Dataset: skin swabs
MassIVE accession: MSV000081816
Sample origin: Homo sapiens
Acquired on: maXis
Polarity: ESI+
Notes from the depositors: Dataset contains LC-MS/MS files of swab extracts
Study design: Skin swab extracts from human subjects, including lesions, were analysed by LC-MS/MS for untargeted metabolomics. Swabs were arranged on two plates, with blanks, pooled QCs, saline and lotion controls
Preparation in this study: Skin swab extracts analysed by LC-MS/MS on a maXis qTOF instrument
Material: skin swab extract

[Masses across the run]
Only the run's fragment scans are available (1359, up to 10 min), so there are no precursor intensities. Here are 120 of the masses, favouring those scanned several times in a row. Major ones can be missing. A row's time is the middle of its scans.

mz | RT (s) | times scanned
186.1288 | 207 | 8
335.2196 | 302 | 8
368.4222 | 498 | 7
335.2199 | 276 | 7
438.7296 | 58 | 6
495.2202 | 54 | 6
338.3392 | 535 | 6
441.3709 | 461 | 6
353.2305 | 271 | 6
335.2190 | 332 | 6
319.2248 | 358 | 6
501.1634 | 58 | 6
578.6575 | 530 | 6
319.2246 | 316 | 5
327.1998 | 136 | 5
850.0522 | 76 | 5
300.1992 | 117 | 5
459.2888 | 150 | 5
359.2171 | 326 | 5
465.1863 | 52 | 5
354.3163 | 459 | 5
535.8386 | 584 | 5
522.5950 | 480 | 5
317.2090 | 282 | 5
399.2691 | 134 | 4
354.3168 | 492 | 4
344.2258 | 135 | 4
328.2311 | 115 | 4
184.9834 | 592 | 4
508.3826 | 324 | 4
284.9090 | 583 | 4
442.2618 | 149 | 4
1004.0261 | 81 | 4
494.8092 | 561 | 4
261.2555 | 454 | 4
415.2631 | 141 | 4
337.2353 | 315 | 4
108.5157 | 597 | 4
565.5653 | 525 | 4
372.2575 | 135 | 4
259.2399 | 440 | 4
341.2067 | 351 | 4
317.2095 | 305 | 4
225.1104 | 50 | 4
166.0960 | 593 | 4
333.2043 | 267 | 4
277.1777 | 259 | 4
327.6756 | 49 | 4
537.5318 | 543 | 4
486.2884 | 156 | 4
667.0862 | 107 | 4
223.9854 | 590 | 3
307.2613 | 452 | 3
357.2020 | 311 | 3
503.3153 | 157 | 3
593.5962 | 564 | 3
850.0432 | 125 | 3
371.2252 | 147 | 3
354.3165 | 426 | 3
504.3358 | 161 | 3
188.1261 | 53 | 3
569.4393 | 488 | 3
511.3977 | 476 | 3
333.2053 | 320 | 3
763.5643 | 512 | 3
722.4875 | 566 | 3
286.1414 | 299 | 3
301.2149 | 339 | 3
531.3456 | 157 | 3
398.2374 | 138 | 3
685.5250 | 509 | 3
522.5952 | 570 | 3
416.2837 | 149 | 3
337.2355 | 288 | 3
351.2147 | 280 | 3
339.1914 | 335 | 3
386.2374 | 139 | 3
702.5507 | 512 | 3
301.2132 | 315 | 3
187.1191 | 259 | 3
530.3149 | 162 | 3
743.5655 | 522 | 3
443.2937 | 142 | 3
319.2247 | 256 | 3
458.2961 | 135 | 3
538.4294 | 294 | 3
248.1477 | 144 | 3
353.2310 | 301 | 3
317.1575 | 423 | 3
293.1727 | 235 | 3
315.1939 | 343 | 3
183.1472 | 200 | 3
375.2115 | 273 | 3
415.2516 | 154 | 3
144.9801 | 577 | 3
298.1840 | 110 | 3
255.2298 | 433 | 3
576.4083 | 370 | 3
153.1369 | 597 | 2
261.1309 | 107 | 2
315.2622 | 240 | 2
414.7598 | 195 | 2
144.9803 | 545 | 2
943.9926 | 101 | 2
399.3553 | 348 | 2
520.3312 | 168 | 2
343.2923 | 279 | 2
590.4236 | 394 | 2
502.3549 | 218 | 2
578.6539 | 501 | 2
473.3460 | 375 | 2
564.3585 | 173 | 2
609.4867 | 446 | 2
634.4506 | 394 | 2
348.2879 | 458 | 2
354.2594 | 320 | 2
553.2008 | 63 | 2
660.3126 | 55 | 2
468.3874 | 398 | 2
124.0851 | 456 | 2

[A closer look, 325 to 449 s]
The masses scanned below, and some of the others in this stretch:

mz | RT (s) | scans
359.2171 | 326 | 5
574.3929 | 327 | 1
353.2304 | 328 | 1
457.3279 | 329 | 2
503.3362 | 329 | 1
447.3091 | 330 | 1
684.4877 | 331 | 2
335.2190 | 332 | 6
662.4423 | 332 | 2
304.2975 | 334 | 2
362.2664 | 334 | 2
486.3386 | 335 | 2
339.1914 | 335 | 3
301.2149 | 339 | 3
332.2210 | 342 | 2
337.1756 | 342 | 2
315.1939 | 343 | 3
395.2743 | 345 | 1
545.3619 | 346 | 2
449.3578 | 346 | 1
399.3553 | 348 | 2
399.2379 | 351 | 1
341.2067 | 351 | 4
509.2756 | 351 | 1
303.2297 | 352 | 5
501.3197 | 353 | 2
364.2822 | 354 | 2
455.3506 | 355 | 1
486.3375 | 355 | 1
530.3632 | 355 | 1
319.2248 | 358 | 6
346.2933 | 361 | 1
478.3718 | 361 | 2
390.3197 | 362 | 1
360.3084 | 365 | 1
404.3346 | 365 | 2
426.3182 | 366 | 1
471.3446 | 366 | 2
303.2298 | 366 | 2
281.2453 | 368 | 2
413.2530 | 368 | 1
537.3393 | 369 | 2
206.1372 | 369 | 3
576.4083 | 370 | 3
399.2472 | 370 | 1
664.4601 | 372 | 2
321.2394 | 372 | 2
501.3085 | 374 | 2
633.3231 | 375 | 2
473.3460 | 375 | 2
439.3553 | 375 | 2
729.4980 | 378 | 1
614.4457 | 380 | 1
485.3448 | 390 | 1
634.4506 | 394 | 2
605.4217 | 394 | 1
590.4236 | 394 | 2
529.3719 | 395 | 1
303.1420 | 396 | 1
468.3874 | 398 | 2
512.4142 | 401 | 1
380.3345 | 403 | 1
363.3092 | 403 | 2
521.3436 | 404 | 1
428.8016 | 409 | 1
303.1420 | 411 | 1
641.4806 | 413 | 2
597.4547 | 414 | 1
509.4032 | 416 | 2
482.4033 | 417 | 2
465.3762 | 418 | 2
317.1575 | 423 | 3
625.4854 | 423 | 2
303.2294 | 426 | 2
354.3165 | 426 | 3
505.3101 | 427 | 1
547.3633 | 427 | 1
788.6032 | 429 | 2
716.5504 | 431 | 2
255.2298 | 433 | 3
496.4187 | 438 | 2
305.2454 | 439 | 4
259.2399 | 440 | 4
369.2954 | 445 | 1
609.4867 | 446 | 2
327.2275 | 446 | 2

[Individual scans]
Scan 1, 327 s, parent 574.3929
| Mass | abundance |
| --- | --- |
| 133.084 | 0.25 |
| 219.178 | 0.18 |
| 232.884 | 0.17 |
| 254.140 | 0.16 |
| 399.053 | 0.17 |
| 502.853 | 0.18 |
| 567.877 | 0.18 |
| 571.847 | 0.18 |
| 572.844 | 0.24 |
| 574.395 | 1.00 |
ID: No formula scored well. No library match.

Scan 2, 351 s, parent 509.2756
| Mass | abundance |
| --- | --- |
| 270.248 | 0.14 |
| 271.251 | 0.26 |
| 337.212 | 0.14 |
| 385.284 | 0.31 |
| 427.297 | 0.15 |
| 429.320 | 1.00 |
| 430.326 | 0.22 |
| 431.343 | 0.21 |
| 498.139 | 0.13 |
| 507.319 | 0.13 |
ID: Ion formula C22H46NaO9S+; adduct and structure open. A better scan would help confirm this.

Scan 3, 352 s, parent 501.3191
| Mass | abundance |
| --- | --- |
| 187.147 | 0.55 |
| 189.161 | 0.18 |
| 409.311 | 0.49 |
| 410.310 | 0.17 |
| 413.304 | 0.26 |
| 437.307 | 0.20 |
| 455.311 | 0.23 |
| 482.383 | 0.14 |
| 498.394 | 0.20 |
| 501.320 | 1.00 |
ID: Best ion formula, uncertain: C30H45O6+.

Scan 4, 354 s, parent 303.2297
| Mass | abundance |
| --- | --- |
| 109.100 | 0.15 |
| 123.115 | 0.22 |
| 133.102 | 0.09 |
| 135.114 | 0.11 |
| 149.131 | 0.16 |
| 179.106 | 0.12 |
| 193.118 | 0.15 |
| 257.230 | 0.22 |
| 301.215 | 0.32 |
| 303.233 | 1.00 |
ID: Ion formula C20H31O2+; adduct and structure open. A better scan would help confirm this.

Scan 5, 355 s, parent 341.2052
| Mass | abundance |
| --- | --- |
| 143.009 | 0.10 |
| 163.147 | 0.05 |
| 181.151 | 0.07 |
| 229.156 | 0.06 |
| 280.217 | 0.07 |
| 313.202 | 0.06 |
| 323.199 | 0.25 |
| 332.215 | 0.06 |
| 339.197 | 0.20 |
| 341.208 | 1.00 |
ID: Ion formula C20H30NaO3+; adduct and structure open. Another ion of the same compound would help confirm this.

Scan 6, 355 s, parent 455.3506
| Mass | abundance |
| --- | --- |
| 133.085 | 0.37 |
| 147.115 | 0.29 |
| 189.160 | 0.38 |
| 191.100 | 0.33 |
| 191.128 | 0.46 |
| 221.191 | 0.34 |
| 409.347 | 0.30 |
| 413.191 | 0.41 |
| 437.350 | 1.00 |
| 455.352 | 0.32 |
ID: Ion formula C30H47O3+; adduct and structure open. A better scan would help confirm this. Much of the strong signal is not assigned to this ion.

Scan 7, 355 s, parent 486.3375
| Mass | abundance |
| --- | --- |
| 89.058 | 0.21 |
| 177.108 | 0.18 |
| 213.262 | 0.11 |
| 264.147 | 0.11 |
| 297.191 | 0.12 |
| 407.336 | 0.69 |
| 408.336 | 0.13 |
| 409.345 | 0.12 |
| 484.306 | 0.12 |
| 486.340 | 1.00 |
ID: By mass alone: 89.058 C4H9O2+. No formula scored well. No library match.

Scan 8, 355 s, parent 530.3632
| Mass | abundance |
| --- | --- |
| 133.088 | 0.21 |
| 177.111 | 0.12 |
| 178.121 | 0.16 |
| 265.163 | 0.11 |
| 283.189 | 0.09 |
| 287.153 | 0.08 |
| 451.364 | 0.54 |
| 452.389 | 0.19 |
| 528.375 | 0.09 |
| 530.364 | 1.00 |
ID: Formula candidates: C28H53NO6P+, score 0.08. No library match.

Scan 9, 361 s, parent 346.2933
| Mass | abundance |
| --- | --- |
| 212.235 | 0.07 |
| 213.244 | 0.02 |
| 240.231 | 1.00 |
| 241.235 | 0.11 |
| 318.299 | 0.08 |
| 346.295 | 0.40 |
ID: C19H40NO4+; most likely C19H39NO4 as [M+H]+. No structure assigned.
Ranked candidates for C19H39NO4 [M+H]+: CCCCCCCCCCCCN(C=O)CCOCCOCCO (in silico) 15%; not listed 85%
Peak assignments: 346.295 = C19H40NO4+ (precursor); 318.299 = C18H40NO3+ (CO lost); 240.231 = C15H30NO+; 212.235 = C14H30N+

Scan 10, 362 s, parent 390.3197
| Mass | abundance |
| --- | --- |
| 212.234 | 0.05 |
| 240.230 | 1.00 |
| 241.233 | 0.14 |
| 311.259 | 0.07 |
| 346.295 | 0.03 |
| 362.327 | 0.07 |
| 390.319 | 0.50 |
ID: C21H44NO5+; most likely C21H43NO5 as [M+H]+. No structure assigned. A better scan would help confirm this.
Ranked candidates for C21H43NO5 [M+H]+: CCCCCCCCCCCCN(C=O)CCOCCOCCOCCO (in silico) 16%; not listed 84%
Peak assignments: 390.319 = C21H44NO5+ (precursor); 362.327 = C20H44NO4+ (CO lost); 311.259 = C19H35O3+; 240.230 = C15H30NO+

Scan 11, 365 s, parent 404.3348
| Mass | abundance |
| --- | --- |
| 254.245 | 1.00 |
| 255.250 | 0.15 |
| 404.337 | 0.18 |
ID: C22H46NO5+; most likely C22H45NO5 as [M+H]+. No structure assigned.
Ranked candidates for C22H45NO5 [M+H]+: CCCCCCCCCCCCN(CCOCCOCCOCCO)C(C)=O (in silico) 16%; not listed 84%
Peak assignments: 404.337 = C22H46NO5+ (precursor); 254.245 = C16H32NO+

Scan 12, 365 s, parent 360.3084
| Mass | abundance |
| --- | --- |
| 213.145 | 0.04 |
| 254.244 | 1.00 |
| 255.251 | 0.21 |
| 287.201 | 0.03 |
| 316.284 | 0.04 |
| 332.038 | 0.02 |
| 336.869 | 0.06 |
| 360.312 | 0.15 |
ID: Best ion formula, uncertain: C20H42NO4+. A better scan would help confirm this.

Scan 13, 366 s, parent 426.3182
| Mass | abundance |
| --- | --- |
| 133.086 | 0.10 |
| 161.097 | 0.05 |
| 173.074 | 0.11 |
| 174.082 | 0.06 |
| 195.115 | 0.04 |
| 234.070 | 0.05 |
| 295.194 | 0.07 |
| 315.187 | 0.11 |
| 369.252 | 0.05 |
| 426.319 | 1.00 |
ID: Elutes with scan 11, and the two masses fit one molecule, C22H45NO5, as [M+H]+ there and [M+Na]+ here. So this ion is probably C22H45NNaO5+.

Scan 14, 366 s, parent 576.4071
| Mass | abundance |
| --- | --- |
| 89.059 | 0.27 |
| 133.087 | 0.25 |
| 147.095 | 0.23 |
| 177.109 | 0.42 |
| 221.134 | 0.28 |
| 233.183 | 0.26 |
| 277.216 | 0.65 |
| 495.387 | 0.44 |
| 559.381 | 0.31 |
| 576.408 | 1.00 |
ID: Losses from the precursor: NH3 to 559.381. By mass alone: 89.059 C4H9O2+. No formula scored well. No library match.

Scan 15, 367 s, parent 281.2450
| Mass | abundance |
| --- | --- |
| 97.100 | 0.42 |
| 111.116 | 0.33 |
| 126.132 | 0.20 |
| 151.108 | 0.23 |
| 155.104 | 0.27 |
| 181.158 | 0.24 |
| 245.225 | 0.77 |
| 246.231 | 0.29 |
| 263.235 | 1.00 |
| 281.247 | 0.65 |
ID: Best ion formula, uncertain: C18H33O2+.
Peak assignments: 281.247 = C18H33O2+ (precursor); 263.235 = C18H31O+ (H2O lost); 245.225 = C18H29+ (2 H2O lost); 181.158 = C12H21O+; 111.116 = C8H15+; 97.100 = C7H13+

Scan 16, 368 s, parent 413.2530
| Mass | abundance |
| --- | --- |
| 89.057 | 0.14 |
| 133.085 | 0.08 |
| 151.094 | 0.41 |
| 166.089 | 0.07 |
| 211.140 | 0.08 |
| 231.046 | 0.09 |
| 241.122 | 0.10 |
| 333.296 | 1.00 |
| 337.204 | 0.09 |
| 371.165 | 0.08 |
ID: C19H41O7S+; most likely C19H40O7S as [M+H]+. No structure assigned. Likely class: Organic sulfuric acids and derivatives. A better scan would help confirm this.
Ranked candidates for C19H40O7S [M+H]+: 2-[2-(2-tridecoxyethoxy)ethoxy]ethyl hydrogen sulfate, CCCCCCCCCCCCCOCCOCCOCCOS(=O)(=O)O 39%; not listed 61%
Peak assignments: 337.204 = C16H33O5S+ (C3H8O2 lost); 333.296 = C19H41O4+ (SO3 lost); 133.085 = C6H13O3+

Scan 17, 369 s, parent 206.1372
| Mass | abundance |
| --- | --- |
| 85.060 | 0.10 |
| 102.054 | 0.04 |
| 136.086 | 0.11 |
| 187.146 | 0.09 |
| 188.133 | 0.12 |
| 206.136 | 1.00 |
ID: Best ion formula, uncertain: C9H20NO4+.

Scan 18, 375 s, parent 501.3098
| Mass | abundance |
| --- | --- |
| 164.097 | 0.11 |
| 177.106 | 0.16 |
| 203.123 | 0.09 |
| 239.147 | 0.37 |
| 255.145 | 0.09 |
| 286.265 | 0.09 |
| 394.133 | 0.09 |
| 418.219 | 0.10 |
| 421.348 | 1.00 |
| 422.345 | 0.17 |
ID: Tentatively CCCCCCCCCCCCCOCCOCCOCCOCCOCCOS(=O)(=O)O or a related isomer (C23H48O9S, [M+H]+). Likely class: Organic sulfuric acids and derivatives. A better scan would help confirm this.
Peak assignments: 421.348 = C23H49O6+ (SO3 lost); 255.145 = C10H23O7+

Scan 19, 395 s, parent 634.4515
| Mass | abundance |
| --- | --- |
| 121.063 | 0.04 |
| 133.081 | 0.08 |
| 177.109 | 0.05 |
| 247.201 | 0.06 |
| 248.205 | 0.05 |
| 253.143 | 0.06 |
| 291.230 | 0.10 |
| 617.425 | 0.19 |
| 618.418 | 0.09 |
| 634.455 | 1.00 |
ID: Best ion formula, uncertain: C33H64NO10+.
Peak assignments: 634.455 = C33H64NO10+ (precursor); 618.418 = C32H60NO10+ (CH4 lost); 617.425 = C33H61O10+ (NH3 lost); 291.230 = C19H31O2+; 253.143 = C14H21O4+

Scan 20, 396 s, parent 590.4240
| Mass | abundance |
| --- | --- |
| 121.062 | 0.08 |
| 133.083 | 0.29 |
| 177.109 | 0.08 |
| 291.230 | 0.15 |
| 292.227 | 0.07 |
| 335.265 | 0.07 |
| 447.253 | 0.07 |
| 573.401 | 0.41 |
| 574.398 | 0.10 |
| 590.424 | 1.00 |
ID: Best ion formula, uncertain: C31H60NO9+. A better scan would help confirm this.
Peak assignments: 590.424 = C31H60NO9+ (precursor); 574.398 = C30H56NO9+ (CH4 lost); 573.401 = C31H57O9+ (NH3 lost); 447.253 = C22H39O9+; 292.227 = C18H30NO2+; 291.230 = C19H31O2+

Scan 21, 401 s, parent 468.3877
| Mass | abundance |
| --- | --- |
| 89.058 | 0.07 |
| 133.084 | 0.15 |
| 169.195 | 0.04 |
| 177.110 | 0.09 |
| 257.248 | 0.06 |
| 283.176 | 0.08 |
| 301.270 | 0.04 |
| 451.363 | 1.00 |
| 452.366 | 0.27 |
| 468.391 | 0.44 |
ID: Tentatively Hexaethylene glycol monododecyl ether, CCCCCCCCCCCCOCCOCCOCCOCCOCCOCCO or a related isomer (C24H50O7, [M+NH4]+). Likely class: Organooxygen compounds.
Peak assignments: 468.391 = C24H54NO7+ (precursor); 451.363 = C24H51O7+ (NH3 lost); 283.176 = C12H27O7+; 257.248 = C16H33O2+

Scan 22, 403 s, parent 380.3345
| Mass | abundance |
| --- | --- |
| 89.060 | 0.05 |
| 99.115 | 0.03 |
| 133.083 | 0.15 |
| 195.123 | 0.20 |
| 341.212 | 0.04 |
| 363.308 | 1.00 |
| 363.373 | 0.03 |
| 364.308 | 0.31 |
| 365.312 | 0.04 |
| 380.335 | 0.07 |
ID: Likely 3,6,9,12-Tetraoxatetracosan-1-ol, CCCCCCCCCCCCOCCOCCOCCOCCO or a close isomer (C20H42O5, [M+NH4]+). Likely class: Organooxygen compounds.
Peak assignments: 380.335 = C20H46NO5+ (precursor); 363.308 = C20H43O5+ (NH3 lost); 195.123 = C8H19O5+

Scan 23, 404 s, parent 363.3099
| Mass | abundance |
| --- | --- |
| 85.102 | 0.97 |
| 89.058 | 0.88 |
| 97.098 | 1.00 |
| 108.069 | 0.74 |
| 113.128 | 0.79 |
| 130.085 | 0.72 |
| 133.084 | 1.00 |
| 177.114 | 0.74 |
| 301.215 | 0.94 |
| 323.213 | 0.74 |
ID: Appears at about the same time as scan 22, and together they fit one molecule, C20H42O5, as [M+NH4]+ there and [M+H]+ here. From this scan alone: By mass alone: 89.058 C4H9O2+, 85.102 C6H13+. No formula scored well. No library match.

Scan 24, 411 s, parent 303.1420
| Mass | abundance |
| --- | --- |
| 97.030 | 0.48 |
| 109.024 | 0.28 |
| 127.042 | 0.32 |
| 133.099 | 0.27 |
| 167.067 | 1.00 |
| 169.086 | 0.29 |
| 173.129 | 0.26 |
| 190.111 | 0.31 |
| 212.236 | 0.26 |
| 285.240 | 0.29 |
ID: By mass alone: 97.030 C5H5O2+. No formula scored well. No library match.

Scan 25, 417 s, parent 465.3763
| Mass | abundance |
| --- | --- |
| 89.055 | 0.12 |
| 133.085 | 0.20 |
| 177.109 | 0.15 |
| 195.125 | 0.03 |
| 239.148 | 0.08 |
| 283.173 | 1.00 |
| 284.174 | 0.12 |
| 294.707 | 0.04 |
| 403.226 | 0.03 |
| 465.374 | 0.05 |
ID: Best ion formula, uncertain: C25H53O7+. A better scan would help confirm this.
Ranked candidates for C25H52O7 [M+H]+: CCCCCCCCCCCCCOCCOCCOCCOCCOCCOCCO 7%; CCCCCCCCC(CCCC)OCCOCCOCCOCCOCCOCCO 3%; CCCCCCCC(CCCCC)OCCOCCOCCOCCOCCOCCO 3%; CCCCCCC(CCCCC)COCCOCCOCCOCCOCCOCCO 3%; CC(C)CCCCCCCCCCOCCOCCOCCOCCOCCOCCO 3%; not listed 81%
Peak assignments: 465.374 = C25H53O7+ (precursor); 283.173 = C12H27O7+; 239.148 = C10H23O6+

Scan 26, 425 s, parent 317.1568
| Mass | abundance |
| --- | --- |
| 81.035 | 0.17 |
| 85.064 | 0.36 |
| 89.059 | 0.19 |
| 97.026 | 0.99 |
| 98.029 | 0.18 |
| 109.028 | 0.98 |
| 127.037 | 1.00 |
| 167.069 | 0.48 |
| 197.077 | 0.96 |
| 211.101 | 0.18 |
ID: By mass alone: 89.059 C4H9O2+, 81.035 C5H5O+. No formula scored well. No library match.

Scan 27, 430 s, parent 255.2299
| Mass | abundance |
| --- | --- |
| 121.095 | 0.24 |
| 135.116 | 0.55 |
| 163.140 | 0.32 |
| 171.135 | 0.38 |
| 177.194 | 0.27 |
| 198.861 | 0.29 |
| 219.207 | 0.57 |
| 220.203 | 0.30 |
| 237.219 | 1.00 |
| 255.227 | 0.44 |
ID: C16H31O2+; most likely C16H30O2 as [M+H]+. No structure assigned. Much of the strong signal is not assigned to this ion.

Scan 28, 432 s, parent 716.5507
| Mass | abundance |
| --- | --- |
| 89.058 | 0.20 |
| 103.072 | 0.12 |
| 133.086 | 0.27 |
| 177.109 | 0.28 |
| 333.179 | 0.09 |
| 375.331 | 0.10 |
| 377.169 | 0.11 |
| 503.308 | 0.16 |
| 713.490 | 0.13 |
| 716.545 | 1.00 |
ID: Best ion formula, uncertain: C36H78NO12+. A better scan would help confirm this.

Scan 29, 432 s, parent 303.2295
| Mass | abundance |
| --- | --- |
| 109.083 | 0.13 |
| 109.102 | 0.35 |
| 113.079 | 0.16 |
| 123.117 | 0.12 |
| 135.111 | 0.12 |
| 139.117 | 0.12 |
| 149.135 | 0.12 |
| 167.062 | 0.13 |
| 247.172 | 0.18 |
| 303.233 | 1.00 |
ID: Best ion formula, uncertain: C20H31O2+. A better scan would help confirm this.

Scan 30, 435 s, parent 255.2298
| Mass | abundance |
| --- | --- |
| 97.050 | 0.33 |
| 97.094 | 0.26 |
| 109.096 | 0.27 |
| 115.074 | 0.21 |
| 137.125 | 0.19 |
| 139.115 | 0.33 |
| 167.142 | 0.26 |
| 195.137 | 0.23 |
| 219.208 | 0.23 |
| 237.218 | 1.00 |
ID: Losses from the precursor: H2O to 237.218, 2 H2O to 219.208. No formula scored well. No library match.

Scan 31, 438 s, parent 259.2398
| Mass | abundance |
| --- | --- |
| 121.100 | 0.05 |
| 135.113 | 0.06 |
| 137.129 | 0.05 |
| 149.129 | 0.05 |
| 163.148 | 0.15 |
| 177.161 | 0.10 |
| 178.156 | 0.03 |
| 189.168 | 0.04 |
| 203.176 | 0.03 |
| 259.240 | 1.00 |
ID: Ion formula C19H31+; adduct and structure open. A better scan would help confirm this.

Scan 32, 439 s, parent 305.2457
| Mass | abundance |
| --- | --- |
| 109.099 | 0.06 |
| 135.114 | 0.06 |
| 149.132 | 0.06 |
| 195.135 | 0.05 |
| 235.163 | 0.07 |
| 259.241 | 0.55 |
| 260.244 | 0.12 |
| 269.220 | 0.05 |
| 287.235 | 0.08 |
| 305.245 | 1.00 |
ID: C20H33O2+; most likely C20H32O2 as [M+H]+. No structure assigned.
Peak assignments: 305.245 = C20H33O2+ (precursor); 287.235 = C20H31O+ (H2O lost); 259.241 = C19H31+ (CH2O2 lost); 149.132 = C11H17+

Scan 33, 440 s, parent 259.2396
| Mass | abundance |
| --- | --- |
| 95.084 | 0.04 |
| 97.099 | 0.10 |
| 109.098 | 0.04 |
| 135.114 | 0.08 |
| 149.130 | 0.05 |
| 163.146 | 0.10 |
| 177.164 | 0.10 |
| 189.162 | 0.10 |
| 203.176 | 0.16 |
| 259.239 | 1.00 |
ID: Ion formula C19H31+; adduct and structure open. A better scan would help confirm this.

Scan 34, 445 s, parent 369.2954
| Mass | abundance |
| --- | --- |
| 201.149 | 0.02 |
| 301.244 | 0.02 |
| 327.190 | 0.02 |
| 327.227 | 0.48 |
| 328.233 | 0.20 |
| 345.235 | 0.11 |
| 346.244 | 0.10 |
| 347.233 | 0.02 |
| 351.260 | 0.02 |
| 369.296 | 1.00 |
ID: Ion formula C20H42NaO4+; adduct and structure open. Another ion of the same compound would help confirm this.

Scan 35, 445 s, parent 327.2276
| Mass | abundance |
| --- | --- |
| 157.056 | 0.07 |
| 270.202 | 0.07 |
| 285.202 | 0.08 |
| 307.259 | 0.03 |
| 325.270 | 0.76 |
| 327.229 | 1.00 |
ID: Best ion formula, uncertain: C20H32NaO2+. Another ion of the same compound would help confirm this.

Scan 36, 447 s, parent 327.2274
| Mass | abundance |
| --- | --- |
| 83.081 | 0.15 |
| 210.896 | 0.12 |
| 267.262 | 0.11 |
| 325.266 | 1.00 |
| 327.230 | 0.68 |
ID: Best ion formula, uncertain: C20H32NaO2+. Another ion of the same compound would help confirm this. Much of the strong signal is not assigned to this ion.

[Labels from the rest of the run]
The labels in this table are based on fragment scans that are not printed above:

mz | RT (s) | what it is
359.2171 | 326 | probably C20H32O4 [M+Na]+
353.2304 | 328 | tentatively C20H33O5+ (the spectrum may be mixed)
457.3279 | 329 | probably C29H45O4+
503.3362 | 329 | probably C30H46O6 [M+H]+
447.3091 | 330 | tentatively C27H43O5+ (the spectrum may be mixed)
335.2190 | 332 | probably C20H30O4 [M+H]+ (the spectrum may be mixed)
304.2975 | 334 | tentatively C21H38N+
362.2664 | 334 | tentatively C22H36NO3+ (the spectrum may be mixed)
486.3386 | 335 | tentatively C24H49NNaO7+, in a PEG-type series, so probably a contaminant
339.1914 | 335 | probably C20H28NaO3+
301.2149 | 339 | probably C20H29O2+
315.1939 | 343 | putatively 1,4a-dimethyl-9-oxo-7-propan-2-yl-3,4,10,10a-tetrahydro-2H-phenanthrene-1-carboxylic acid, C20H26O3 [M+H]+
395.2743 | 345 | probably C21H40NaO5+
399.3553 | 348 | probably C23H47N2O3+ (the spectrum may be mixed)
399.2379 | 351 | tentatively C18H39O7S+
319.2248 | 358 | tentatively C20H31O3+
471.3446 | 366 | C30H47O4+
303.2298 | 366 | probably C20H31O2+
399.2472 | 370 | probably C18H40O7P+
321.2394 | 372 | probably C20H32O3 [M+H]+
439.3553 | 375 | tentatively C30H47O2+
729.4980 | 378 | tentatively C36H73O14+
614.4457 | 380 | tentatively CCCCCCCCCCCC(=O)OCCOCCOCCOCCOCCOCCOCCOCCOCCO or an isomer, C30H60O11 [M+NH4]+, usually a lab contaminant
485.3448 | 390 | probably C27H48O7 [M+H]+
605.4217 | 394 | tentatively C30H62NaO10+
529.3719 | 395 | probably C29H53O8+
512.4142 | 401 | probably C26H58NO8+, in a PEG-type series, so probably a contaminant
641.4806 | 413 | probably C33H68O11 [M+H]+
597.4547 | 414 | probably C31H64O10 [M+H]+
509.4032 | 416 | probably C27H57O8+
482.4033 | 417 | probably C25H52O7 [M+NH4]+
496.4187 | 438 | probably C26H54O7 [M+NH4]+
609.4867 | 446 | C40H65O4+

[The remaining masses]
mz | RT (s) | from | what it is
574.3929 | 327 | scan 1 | unassigned
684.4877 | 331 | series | probably a PEG-type polymer or detergent, in a series with steps of C2H4O
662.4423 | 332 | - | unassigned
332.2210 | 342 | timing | probably [M+NH4]+ of the molecule that gives 315.1939 (C20H26O3)
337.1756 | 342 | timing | probably [M+Na]+ of the molecule that gives 315.1939 (C20H26O3)
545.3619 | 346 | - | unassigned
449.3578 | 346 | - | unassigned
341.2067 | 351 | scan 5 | probably C20H30NaO3+
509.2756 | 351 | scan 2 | probably C22H46NaO9S+
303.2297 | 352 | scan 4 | probably C20H31O2+
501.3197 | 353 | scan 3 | tentatively C30H45O6+
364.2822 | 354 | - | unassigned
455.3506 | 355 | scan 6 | probably C30H47O3+ (the spectrum may be mixed)
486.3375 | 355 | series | probably a PEG-type polymer or detergent, in a series with steps of C2H4O
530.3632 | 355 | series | probably a PEG-type polymer or detergent, in a series with steps of C2H4O
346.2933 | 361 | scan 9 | probably C19H39NO4 [M+H]+
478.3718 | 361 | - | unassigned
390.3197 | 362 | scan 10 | probably C21H43NO5 [M+H]+
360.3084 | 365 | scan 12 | tentatively C20H42NO4+
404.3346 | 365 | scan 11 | probably C22H45NO5 [M+H]+
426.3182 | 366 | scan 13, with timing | probably [M+Na]+ of the molecule that gives 404.3346 (C22H45NO5)
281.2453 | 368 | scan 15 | tentatively C18H33O2+
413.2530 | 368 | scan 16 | probably C19H40O7S [M+H]+
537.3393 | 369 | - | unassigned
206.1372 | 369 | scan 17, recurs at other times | tentatively C9H20NO4+ (perhaps background, or a peak's tail)
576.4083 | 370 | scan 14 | unassigned
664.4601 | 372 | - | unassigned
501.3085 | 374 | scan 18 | tentatively CCCCCCCCCCCCCOCCOCCOCCOCCOCCOS(=O)(=O)O or an isomer, C23H48O9S [M+H]+, usually a lab contaminant
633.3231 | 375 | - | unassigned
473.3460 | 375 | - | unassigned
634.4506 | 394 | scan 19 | tentatively C33H64NO10+
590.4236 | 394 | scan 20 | tentatively C31H60NO9+
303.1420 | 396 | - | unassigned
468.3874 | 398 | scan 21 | tentatively Hexaethylene glycol monododecyl ether or an isomer, C24H50O7 [M+NH4]+, usually a lab contaminant
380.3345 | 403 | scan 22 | likely 3,6,9,12-Tetraoxatetracosan-1-ol or an isomer, C20H42O5 [M+NH4]+, usually a lab contaminant
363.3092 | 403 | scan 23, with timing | probably [M+H]+ of the molecule that gives 380.3345 (likely 3,6,9,12-Tetraoxatetracosan-1-ol or an isomer), usually a lab contaminant
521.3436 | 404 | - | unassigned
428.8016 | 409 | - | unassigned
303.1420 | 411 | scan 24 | unassigned
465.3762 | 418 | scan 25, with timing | probably [M+H]+ of the molecule that gives 482.4033 (C25H52O7)
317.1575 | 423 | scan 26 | unassigned
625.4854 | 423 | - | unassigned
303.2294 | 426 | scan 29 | tentatively C20H31O2+
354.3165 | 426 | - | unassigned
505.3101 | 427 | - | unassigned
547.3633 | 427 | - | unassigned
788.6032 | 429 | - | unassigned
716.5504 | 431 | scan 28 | tentatively C36H78NO12+
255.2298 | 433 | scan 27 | probably C16H30O2 [M+H]+ (the spectrum may be mixed)
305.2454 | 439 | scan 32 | probably C20H32O2 [M+H]+
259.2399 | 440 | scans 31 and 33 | probably C19H31+
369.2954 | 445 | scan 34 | probably C20H42NaO4+
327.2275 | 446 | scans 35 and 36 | tentatively C20H32NaO2+

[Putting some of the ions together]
- At 343 s, 3 masses probably come from one molecule, putatively 1,4a-dimethyl-9-oxo-7-propan-2-yl-3,4,10,10a-tetrahydro-2H-phenanthrene-1-carboxylic acid (C20H26O3): 315.1939 [M+H]+, 337.1756 [M+Na]+ and 332.2210 [M+NH4]+.
- At 365 s, 2 masses probably come from one molecule, C22H45NO5: 404.3346 [M+H]+ and 426.3182 [M+Na]+.
- At 403 s, 2 masses probably come from one molecule, likely 3,6,9,12-Tetraoxatetracosan-1-ol or an isomer (C20H42O5), usually a lab contaminant: 380.3345 [M+NH4]+ and 363.3092 [M+H]+.
- At 417 s, 2 masses probably come from one molecule, C25H52O7: 482.4033 [M+NH4]+ and 465.3762 [M+H]+.